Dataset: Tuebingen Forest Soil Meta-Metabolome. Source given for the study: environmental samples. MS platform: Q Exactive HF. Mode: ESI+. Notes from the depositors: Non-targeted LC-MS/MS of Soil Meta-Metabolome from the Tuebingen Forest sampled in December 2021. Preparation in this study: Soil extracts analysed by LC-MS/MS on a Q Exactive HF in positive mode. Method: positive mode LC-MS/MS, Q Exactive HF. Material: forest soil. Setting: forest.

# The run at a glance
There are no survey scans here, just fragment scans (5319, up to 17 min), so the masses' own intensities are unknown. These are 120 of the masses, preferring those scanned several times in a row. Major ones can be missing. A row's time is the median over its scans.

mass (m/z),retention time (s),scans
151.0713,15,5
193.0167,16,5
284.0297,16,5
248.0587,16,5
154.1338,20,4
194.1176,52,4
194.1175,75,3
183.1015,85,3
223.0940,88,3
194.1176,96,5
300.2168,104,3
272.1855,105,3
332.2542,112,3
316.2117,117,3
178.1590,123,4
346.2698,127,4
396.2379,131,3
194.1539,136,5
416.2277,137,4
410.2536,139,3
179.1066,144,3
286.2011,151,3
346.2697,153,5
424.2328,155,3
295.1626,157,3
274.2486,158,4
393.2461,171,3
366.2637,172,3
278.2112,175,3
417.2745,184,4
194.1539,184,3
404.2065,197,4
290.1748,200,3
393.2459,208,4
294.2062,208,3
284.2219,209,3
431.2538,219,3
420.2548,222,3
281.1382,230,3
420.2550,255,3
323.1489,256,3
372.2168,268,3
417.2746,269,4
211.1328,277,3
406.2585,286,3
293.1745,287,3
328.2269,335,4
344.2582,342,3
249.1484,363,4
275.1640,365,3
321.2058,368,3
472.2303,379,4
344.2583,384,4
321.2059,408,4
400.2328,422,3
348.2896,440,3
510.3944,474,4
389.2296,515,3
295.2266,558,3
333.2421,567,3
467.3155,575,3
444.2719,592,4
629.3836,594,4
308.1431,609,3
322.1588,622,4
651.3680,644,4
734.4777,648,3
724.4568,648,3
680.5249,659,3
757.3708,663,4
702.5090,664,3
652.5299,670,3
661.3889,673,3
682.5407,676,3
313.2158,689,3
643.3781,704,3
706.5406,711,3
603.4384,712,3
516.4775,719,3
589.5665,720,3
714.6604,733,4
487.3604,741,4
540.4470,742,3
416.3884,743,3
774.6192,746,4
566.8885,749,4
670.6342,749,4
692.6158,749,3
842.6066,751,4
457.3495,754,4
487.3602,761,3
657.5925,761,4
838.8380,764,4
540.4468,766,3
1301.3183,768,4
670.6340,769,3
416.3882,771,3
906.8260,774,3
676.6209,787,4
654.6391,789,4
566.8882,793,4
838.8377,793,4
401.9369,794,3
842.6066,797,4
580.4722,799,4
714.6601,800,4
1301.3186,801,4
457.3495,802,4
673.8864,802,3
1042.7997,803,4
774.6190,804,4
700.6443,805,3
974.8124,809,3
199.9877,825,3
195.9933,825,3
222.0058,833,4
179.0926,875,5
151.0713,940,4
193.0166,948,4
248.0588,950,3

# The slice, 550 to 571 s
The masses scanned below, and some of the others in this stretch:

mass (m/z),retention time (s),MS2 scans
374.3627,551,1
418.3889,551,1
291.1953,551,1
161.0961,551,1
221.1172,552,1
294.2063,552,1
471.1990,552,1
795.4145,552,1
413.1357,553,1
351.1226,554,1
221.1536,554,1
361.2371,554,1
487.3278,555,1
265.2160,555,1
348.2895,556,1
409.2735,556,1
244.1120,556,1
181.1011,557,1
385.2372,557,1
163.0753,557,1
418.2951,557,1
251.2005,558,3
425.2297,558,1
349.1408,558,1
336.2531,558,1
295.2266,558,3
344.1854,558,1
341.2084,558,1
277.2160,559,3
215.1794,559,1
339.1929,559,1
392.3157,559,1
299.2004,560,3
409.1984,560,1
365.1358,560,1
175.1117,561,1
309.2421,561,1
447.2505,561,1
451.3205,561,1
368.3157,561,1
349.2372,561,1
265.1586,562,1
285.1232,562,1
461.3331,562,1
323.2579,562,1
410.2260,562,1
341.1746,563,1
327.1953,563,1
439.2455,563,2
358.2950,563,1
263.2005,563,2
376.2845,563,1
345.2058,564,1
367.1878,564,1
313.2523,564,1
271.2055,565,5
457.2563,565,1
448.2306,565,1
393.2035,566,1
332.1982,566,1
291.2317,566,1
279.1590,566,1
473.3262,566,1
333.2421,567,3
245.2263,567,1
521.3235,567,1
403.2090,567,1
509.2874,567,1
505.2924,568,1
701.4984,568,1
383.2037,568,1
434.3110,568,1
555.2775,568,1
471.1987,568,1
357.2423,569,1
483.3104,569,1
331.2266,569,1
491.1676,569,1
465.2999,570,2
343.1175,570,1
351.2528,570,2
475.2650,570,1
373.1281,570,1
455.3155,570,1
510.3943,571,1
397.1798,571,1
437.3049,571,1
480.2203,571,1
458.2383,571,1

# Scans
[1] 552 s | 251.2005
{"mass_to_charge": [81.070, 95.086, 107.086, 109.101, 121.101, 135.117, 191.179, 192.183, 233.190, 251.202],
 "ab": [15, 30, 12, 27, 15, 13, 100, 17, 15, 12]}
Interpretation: Likely formula C16H26O2 ([M+H]+, ion C16H27O2+).
Possible structures for C16H26O2 [M+H]+ (probability):
  Sclareolide, CC1(C)CCCC2(C)C1CCC1(C)OC(=O)CC12 38%
  CC1CCC2C(C)(C)CCCC23CC(=O)OC13C 4%
  CC1CC2C(C)(C)CCCC2(C)C2CC(=O)OC12 4%
  CC1CCCC2(C)C1CCC(C)C21CCC(=O)O1 3%
  not listed 51%
Peak assignments:
  81.070 C6H9+
  95.086 C7H11+
  107.086 C8H11+
  109.101 C8H13+
  191.179 C14H23+ loss of C2H4O2
  233.190 C16H25O+ loss of H2O
  251.202 precursor

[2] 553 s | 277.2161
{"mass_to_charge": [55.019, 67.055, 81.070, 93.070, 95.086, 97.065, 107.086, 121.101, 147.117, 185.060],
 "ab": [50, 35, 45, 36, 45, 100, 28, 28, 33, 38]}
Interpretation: Composition C18H29O2+; not identified further.
Peak assignments:
  55.019 C3H3O+
  67.055 C5H7+
  81.070 C6H9+
  93.070 C7H9+
  95.086 C7H11+
  97.065 C6H9O+
  107.086 C8H11+

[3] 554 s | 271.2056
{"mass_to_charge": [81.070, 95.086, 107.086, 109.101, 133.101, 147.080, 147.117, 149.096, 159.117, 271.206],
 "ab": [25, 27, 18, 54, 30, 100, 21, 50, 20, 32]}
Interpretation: Composition C19H27O+; not identified further. Possibly formed in the source.
Peak assignments:
  81.070 C6H9+
  95.086 C7H11+
  107.086 C8H11+
  109.101 C8H13+
  147.080 C10H11O+
  271.206 precursor

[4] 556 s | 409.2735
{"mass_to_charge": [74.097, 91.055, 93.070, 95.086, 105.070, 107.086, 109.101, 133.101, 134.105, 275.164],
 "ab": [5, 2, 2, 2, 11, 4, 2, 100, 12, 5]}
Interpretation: Best ion formula, uncertain: C27H37O3+.
Peak assignments:
  105.070 C8H9+
  275.164 C17H23O3+

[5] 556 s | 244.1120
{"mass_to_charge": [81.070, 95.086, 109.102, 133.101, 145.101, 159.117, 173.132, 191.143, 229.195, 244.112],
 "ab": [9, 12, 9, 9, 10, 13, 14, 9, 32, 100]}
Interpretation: By mass alone: 109.102 C8H13+, 95.086 C7H11+, 81.070 C6H9+.

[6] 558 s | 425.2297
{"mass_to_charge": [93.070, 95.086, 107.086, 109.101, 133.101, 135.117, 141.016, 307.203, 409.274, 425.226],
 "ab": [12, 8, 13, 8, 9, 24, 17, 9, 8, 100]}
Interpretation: By mass alone: 109.101 C8H13+, 107.086 C8H11+, 95.086 C7H11+, 93.070 C7H9+.

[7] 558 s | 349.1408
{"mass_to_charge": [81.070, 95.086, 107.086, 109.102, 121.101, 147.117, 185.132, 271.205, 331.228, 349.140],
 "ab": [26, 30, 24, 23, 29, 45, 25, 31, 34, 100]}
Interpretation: Best ion formula, uncertain: C20H22NaO4+. This ion alone may not settle the call.
Peak assignments:
  81.070 C6H9+
  95.086 C7H11+
  107.086 C8H11+
  109.102 C8H13+
  185.132 C14H17+
  349.140 precursor

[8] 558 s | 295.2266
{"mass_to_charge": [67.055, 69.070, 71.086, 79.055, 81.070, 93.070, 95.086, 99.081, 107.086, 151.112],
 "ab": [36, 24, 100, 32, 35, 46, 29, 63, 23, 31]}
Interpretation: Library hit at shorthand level: FA 18:3;O | C18H30O3 | [M+H]+. The places of the oxygens and of any double bond are not determined. Compound class: fatty acid.
Peak assignments:
  67.055 C5H7+
  69.070 C5H9+
  71.086 C5H11+
  79.055 C6H7+
  81.070 C6H9+
  93.070 C7H9+
  95.086 C7H11+
  99.081 C6H11O+
  107.086 C8H11+
  151.112 C10H15O+

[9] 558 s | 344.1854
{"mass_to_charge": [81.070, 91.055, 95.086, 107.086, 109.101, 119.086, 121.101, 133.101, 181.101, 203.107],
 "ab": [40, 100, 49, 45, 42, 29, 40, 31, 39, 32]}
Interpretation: Best ion formula, uncertain: C20H26NO4+.
Peak assignments:
  81.070 C6H9+
  91.055 C7H7+
  95.086 C7H11+
  107.086 C8H11+
  109.101 C8H13+
  119.086 C9H11+
  181.101 C14H13+
  203.107 C13H15O2+

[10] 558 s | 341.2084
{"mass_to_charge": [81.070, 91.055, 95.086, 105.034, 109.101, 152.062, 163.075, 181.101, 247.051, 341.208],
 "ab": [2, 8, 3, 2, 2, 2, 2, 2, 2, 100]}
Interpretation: Composition C20H30NaO3+; not identified further. This ion alone may not settle the call.
Peak assignments:
  81.070 C6H9+
  91.055 C7H7+
  95.086 C7H11+
  105.034 C7H5O+
  109.101 C8H13+
  152.062 C12H8+•
  163.075 C10H11O2+
  181.101 C14H13+
  341.208 precursor

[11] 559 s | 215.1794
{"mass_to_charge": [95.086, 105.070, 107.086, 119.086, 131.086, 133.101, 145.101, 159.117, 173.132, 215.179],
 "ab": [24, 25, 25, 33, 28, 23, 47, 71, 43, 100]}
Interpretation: Composition C16H23+; not identified further.
Peak assignments:
  95.086 C7H11+
  105.070 C8H9+
  107.086 C8H11+
  119.086 C9H11+ loss of C7H12
  215.179 precursor

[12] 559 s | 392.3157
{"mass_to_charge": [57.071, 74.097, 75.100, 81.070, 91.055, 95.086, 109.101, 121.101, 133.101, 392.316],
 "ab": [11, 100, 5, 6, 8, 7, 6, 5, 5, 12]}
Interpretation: Composition C24H42NO3+; not identified further.
Peak assignments:
  57.071 C4H9+
  81.070 C6H9+
  91.055 C7H7+
  95.086 C7H11+
  109.101 C8H13+
  392.316 precursor

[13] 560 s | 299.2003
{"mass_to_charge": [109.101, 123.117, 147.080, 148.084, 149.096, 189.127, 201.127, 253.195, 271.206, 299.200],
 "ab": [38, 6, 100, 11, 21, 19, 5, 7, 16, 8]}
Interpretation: Composition C20H27O2+; not identified further. Likely class: Prenol lipids.
Peak assignments:
  109.101 C8H13+
  147.080 C10H11O+
  189.127 C13H17O+
  201.127 C14H17O+ loss of C6H10O
  253.195 C19H25+ loss of CH2O2
  271.206 C19H27O+ loss of CO
  299.200 precursor

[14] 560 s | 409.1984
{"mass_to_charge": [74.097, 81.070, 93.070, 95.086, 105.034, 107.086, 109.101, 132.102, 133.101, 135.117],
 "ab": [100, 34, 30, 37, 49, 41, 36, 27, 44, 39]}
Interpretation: By mass alone: 132.102 C6H14NO2+, 109.101 C8H13+, 107.086 C8H11+, 95.086 C7H11+, 93.070 C7H9+, 81.070 C6H9+.

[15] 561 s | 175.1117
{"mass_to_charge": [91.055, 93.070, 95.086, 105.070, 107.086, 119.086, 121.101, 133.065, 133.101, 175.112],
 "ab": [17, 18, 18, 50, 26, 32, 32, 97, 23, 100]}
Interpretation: Composition C12H15O+; not identified further.
Peak assignments:
  91.055 C7H7+ loss of C5H8O
  93.070 C7H9+ loss of C5H6O
  95.086 C7H11+ loss of C5H4O
  105.070 C8H9+ loss of C4H6O
  107.086 C8H11+ loss of C4H4O
  119.086 C9H11+ loss of C3H4O
  133.065 C9H9O+ loss of C3H6
  175.112 precursor

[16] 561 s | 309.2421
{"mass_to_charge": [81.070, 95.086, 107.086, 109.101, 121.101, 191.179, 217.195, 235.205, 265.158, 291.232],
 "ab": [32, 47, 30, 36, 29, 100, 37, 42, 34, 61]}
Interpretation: Composition C19H33O3+; not identified further.
Peak assignments:
  81.070 C6H9+
  95.086 C7H11+
  107.086 C8H11+
  109.101 C8H13+
  191.179 C14H23+
  217.195 C16H25+ loss of C3H8O3
  235.205 C16H27O+ loss of C3H6O2
  291.232 C19H31O2+ loss of H2O

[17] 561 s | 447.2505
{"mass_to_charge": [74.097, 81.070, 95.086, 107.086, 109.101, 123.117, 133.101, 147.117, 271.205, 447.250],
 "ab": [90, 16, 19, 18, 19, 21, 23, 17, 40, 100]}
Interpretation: By mass alone: 109.101 C8H13+, 107.086 C8H11+, 95.086 C7H11+, 81.070 C6H9+, 74.097 C4H12N+.

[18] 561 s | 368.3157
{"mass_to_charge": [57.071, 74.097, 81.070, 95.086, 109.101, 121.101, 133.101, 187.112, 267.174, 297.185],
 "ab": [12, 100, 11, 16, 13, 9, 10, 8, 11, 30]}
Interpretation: Best ion formula, uncertain: C22H42NO3+.
Peak assignments:
  57.071 C4H9+
  81.070 C6H9+
  95.086 C7H11+
  109.101 C8H13+
  187.112 C13H15O+

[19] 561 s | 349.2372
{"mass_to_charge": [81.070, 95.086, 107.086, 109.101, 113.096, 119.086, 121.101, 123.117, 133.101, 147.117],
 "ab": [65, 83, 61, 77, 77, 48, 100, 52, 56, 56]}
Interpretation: Composition C21H33O4+; not identified further.
Peak assignments:
  81.070 C6H9+
  95.086 C7H11+
  107.086 C8H11+
  109.101 C8H13+
  113.096 C7H13O+
  119.086 C9H11+

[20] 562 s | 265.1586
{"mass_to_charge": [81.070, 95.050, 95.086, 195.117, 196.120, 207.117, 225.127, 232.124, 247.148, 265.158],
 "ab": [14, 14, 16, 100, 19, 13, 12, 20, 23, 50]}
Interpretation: Composition C19H21O+; not identified further.
Peak assignments:
  81.070 C6H9+
  95.050 C6H7O+
  95.086 C7H11+
  195.117 C15H15+ loss of C4H6O
  207.117 C16H15+ loss of C3H6O
  225.127 C16H17O+ loss of C3H4
  232.124 C18H16+•
  247.148 C19H19+ loss of H2O
  265.158 precursor

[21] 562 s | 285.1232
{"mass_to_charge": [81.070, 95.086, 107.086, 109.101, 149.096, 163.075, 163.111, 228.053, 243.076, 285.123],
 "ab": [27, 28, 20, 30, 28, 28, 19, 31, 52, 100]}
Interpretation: Best ion formula, uncertain: C16H17N2O3+. This ion alone may not settle the call.
Peak assignments:
  81.070 C6H9+
  95.086 C7H11+
  107.086 C8H11+
  109.101 C8H13+
  163.075 C10H11O2+
  228.053 C12H8N2O3+•
  243.076 C13H11N2O3+ loss of C3H6
  285.123 precursor

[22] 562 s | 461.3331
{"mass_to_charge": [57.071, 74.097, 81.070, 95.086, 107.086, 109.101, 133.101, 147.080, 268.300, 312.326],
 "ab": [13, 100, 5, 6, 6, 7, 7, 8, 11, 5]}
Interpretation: By mass alone: 147.080 C10H11O+, 109.101 C8H13+, 107.086 C8H11+, 95.086 C7H11+, 81.070 C6H9+, 74.097 C4H12N+. Ranked ion formulas (unconfirmed): C22H45N4O6+ 0.43.

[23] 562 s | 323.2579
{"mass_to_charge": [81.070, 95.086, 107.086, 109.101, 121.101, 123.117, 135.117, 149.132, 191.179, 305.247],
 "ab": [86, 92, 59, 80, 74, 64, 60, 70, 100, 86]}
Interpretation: Likely formula C20H34O3 ([M+H]+, ion C20H35O3+).
Peak assignments:
  81.070 C6H9+
  95.086 C7H11+
  107.086 C8H11+
  109.101 C8H13+
  149.132 C11H17+
  191.179 C14H23+
  305.247 C20H33O2+ loss of H2O

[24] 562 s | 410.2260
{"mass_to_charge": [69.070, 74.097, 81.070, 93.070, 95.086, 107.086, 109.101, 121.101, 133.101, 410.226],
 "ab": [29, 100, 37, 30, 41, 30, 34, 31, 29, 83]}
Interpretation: Ranked ion formulas (unconfirmed): C24H32N3OS+ 0.50. Top candidate: [M+H]+ of C24H31N3OS. If C24H32N3OS+: assigned ions: 109.101 C8H13+, 107.086 C8H11+, 95.086 C7H11+, 93.070 C7H9+, 81.070 C6H9+, 74.097 C4H12N+, 69.070 C5H9+.

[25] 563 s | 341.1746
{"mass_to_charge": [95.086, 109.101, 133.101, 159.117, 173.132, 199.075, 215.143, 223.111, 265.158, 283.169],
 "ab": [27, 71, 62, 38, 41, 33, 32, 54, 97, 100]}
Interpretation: Best ion formula, uncertain: C21H25O4+.
Peak assignments:
  95.086 C7H11+
  109.101 C8H13+
  199.075 C13H11O2+
  215.143 C15H19O+
  223.111 C16H15O+
  265.158 C19H21O+ loss of C2H4O3
  283.169 C19H23O2+ loss of C2H2O2

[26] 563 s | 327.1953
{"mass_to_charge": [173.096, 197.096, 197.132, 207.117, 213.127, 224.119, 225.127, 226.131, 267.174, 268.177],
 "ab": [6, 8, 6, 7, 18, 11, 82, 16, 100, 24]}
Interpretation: Composition C21H27O3+; not identified further. Likely class: Prenol lipids.
Peak assignments:
  173.096 C12H13O+
  197.096 C14H13O+
  197.132 C15H17+
  207.117 C16H15+
  213.127 C15H17O+
  224.119 C16H16O+•
  225.127 C16H17O+
  267.174 C19H23O+ loss of C2H4O2

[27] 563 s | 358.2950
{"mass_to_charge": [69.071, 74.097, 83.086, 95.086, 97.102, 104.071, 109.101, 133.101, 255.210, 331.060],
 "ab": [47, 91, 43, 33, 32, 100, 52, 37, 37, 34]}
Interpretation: Best ion formula, uncertain: C20H40NO4+. This ion alone may not settle the call.
Peak assignments:
  69.071 C5H9+
  74.097 C4H12N+
  83.086 C6H11+
  95.086 C7H11+
  97.102 C7H13+
  104.071 C4H10NO2+
  109.101 C8H13+
  255.210 C19H27+

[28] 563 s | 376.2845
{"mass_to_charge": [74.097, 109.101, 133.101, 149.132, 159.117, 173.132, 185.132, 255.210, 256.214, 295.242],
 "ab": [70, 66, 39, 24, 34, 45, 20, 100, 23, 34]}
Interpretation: Composition C23H38NO3+; not identified further.
Peak assignments:
  109.101 C8H13+
  149.132 C11H17+
  185.132 C14H17+
  255.210 C19H27+
  295.242 C22H31+

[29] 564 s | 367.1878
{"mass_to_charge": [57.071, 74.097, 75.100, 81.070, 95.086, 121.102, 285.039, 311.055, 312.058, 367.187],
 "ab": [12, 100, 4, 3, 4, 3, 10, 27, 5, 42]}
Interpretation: Composition C21H28NaO4+; not identified further. This ion alone may not settle the call. Much of the strong signal is not assigned to this ion.

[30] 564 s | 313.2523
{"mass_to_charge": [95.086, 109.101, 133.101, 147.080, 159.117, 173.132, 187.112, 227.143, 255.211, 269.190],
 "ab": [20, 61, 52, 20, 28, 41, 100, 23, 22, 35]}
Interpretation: Composition C22H33O+; not identified further.
Peak assignments:
  95.086 C7H11+
  109.101 C8H13+
  147.080 C10H11O+
  187.112 C13H15O+
  227.143 C16H19O+ loss of C6H14
  255.211 C19H27+ loss of C3H6O
  269.190 C19H25O+ loss of C3H8

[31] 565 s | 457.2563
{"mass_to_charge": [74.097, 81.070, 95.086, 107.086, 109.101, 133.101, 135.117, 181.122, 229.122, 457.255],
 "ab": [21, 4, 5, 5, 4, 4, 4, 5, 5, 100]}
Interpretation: Best ion formula, uncertain: C25H38NaO6+. This ion alone may not settle the call.
Peak assignments:
  81.070 C6H9+
  95.086 C7H11+
  107.086 C8H11+
  109.101 C8H13+
  181.122 C11H17O2+
  229.122 C15H17O2+
  457.255 precursor

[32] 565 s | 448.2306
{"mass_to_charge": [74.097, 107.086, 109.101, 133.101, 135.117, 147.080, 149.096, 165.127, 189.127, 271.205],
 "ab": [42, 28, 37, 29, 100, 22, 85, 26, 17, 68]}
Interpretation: Best ion formula, uncertain: C22H35NNaO7+. This ion alone may not settle the call.
Peak assignments:
  74.097 C4H12N+
  107.086 C8H11+
  109.101 C8H13+
  147.080 C10H11O+
  165.127 C11H17O+
  189.127 C13H17O+
  271.205 C19H27O+

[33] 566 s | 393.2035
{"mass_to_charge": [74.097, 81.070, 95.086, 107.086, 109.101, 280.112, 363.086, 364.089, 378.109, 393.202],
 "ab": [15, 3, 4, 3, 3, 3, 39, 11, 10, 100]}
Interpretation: By mass alone: 109.101 C8H13+, 107.086 C8H11+, 95.086 C7H11+, 81.070 C6H9+.

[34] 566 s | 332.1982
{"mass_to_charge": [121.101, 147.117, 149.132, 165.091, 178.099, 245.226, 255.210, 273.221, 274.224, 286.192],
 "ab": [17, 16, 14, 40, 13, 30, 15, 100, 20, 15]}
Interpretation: Losses from the precursor: CH2O2 to 286.192. By mass alone: 149.132 C11H17+.

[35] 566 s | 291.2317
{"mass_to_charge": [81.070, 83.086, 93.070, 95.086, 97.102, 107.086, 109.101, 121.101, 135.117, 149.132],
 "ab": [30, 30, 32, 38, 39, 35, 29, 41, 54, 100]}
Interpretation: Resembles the [M+H-H2O]+ spectrum of FA 18:3;O (m/z 277.2162); the precursor differs by +CH2. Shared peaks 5, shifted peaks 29. That gives C19H31O2+. Suggests one more CH2 (methylated form or homolog). The link is tentative.
Peak assignments:
  81.070 C6H9+
  83.086 C6H11+
  93.070 C7H9+
  95.086 C7H11+
  97.102 C7H13+
  107.086 C8H11+
  109.101 C8H13+
  149.132 C11H17+

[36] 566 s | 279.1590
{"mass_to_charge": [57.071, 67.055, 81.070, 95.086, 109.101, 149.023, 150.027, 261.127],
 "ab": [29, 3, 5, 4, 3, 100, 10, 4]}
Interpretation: [M+H]+ of C16H22O4; a weak lead is Dibutyl phthalate, CCCCOC(=O)c1ccccc1C(=O)OCCCC or something close to it. Likely class: Benzene and substituted derivatives.
Peak assignments:
  57.071 C4H9+
  81.070 C6H9+
  95.086 C7H11+
  149.023 C8H5O3+

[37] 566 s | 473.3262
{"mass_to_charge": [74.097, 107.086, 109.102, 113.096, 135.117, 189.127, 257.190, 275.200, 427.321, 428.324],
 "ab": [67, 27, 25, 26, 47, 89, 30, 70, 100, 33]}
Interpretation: Likely formula C29H44O5 ([M+H]+, ion C29H45O5+).
Peak assignments:
  107.086 C8H11+
  109.102 C8H13+
  113.096 C7H13O+
  189.127 C13H17O+
  257.190 C18H25O+
  275.200 C18H27O2+
  427.321 C28H43O3+ loss of CH2O2

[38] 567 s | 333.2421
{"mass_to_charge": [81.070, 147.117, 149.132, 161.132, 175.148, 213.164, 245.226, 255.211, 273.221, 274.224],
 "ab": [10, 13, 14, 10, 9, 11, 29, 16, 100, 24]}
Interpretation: Composition C21H33O3+; not identified further.
Peak assignments:
  81.070 C6H9+
  149.132 C11H17+
  161.132 C12H17+
  175.148 C13H19+
  213.164 C16H21+
  245.226 C18H29+ loss of C3H4O3
  255.211 C19H27+ loss of C2H6O3
  273.221 C19H29O+ loss of C2H4O2

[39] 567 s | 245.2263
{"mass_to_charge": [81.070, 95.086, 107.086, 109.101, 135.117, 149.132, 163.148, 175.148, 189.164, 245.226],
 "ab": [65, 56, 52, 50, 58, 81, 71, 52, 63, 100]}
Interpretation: Composition C18H29+; not identified further.
Peak assignments:
  81.070 C6H9+
  95.086 C7H11+
  107.086 C8H11+
  109.101 C8H13+
  149.132 C11H17+ loss of C7H12
  163.148 C12H19+ loss of C6H10
  175.148 C13H19+ loss of C5H10
  189.164 C14H21+ loss of C4H8
  245.226 precursor

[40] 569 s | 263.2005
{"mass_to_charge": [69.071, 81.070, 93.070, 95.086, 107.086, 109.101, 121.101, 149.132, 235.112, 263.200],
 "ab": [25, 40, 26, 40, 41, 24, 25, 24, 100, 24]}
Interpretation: Composition C17H27O2+; not identified further.
Peak assignments:
  69.071 C5H9+
  81.070 C6H9+
  93.070 C7H9+
  95.086 C7H11+
  107.086 C8H11+
  109.101 C8H13+
  149.132 C11H17+
  263.200 precursor

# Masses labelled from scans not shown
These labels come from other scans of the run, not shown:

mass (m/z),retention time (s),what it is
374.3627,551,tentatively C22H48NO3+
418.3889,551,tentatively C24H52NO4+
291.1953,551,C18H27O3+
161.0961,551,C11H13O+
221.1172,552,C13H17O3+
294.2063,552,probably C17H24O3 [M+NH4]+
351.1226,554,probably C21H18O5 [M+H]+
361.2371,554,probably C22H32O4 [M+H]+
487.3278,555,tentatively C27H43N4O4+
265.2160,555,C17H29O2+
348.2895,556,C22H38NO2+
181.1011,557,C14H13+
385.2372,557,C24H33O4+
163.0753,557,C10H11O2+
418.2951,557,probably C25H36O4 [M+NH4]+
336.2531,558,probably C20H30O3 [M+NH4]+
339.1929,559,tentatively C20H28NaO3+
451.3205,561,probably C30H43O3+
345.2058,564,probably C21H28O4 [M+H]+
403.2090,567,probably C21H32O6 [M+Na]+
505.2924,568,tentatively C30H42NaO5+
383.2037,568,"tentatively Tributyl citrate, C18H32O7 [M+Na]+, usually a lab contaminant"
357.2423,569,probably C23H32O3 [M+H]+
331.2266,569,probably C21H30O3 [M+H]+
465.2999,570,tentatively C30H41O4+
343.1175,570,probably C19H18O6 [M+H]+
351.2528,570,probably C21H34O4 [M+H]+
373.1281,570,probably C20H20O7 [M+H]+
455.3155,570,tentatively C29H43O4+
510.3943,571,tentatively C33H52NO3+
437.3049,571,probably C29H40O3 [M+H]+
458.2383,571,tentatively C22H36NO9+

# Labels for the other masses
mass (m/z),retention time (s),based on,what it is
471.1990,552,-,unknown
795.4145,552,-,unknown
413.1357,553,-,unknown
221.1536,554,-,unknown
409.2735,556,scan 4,tentatively C27H37O3+
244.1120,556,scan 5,unknown
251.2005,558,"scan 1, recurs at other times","probably C16H26O2 [M+H]+ (perhaps background, or a peak's tail)"
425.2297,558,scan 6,unknown
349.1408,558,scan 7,tentatively C20H22NaO4+
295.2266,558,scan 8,"putatively FA 18:3;O, C18H30O3 [M+H]+"
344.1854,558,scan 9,tentatively C20H26NO4+
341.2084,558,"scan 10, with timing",probably [M+Na]+ of the molecule that gives 336.2531 (C20H30O3)
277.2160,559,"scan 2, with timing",probably [M+H-H2O]+ of the molecule that gives 295.2266 (putatively FA 18:3;O)
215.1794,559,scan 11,C16H23+
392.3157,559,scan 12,C24H42NO3+
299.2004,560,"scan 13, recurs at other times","C20H27O2+ (perhaps background, or a peak's tail)"
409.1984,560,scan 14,unknown
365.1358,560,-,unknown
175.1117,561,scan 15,C12H15O+
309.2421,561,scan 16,C19H33O3+
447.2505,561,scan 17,unknown
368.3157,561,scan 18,tentatively C22H42NO3+
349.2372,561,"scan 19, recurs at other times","C21H33O4+ (perhaps background, or a peak's tail)"
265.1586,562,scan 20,C19H21O+
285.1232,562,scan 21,tentatively C16H17N2O3+
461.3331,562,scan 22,unknown
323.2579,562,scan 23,probably C20H34O3 [M+H]+
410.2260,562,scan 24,unknown
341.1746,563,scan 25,tentatively C21H25O4+
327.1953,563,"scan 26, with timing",probably [M+H-H2O]+ of the molecule that gives 345.2058 (C21H28O4)
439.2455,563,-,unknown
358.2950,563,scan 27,tentatively C20H40NO4+
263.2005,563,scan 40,C17H27O2+
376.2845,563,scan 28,C23H38NO3+
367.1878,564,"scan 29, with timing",probably [M+Na]+ of the molecule that gives 345.2058 (C21H28O4)
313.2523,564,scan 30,C22H33O+
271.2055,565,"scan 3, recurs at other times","C19H27O+ (perhaps background, or a peak's tail)"
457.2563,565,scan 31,tentatively C25H38NaO6+
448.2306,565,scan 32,tentatively C22H35NNaO7+
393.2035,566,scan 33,unknown
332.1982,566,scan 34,unknown
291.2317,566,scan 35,C19H31O2+
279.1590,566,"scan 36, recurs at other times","tentatively Dibutyl phthalate or an isomer, C16H22O4 [M+H]+, usually a lab contaminant (perhaps background, or a peak's tail)"
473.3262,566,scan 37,probably C29H44O5 [M+H]+
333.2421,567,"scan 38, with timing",probably [M+H-H2O]+ of the molecule that gives 351.2528 (C21H34O4)
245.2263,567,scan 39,C18H29+
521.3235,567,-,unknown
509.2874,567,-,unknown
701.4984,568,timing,probably [2M+H]+ of the molecule that gives 351.2528 (C21H34O4)
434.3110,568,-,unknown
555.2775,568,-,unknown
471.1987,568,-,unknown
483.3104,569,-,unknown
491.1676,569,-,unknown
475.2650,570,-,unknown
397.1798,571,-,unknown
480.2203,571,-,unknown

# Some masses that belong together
- At 558 s, 2 masses probably come from one molecule, C20H30O3: 336.2531 [M+NH4]+ and 341.2084 [M+Na]+.
- At 558 s, 2 masses probably come from one molecule, putatively FA 18:3;O (C18H30O3): 295.2266 [M+H]+ and 277.2160 [M+H-H2O]+.
- At 564 s, 3 masses probably come from one molecule, C21H28O4: 345.2058 [M+H]+, 367.1878 [M+Na]+ and 327.1953 [M+H-H2O]+.
- At 570 s, 3 masses probably come from one molecule, C21H34O4: 351.2528 [M+H]+, 333.2421 [M+H-H2O]+ and 701.4984 [2M+H]+.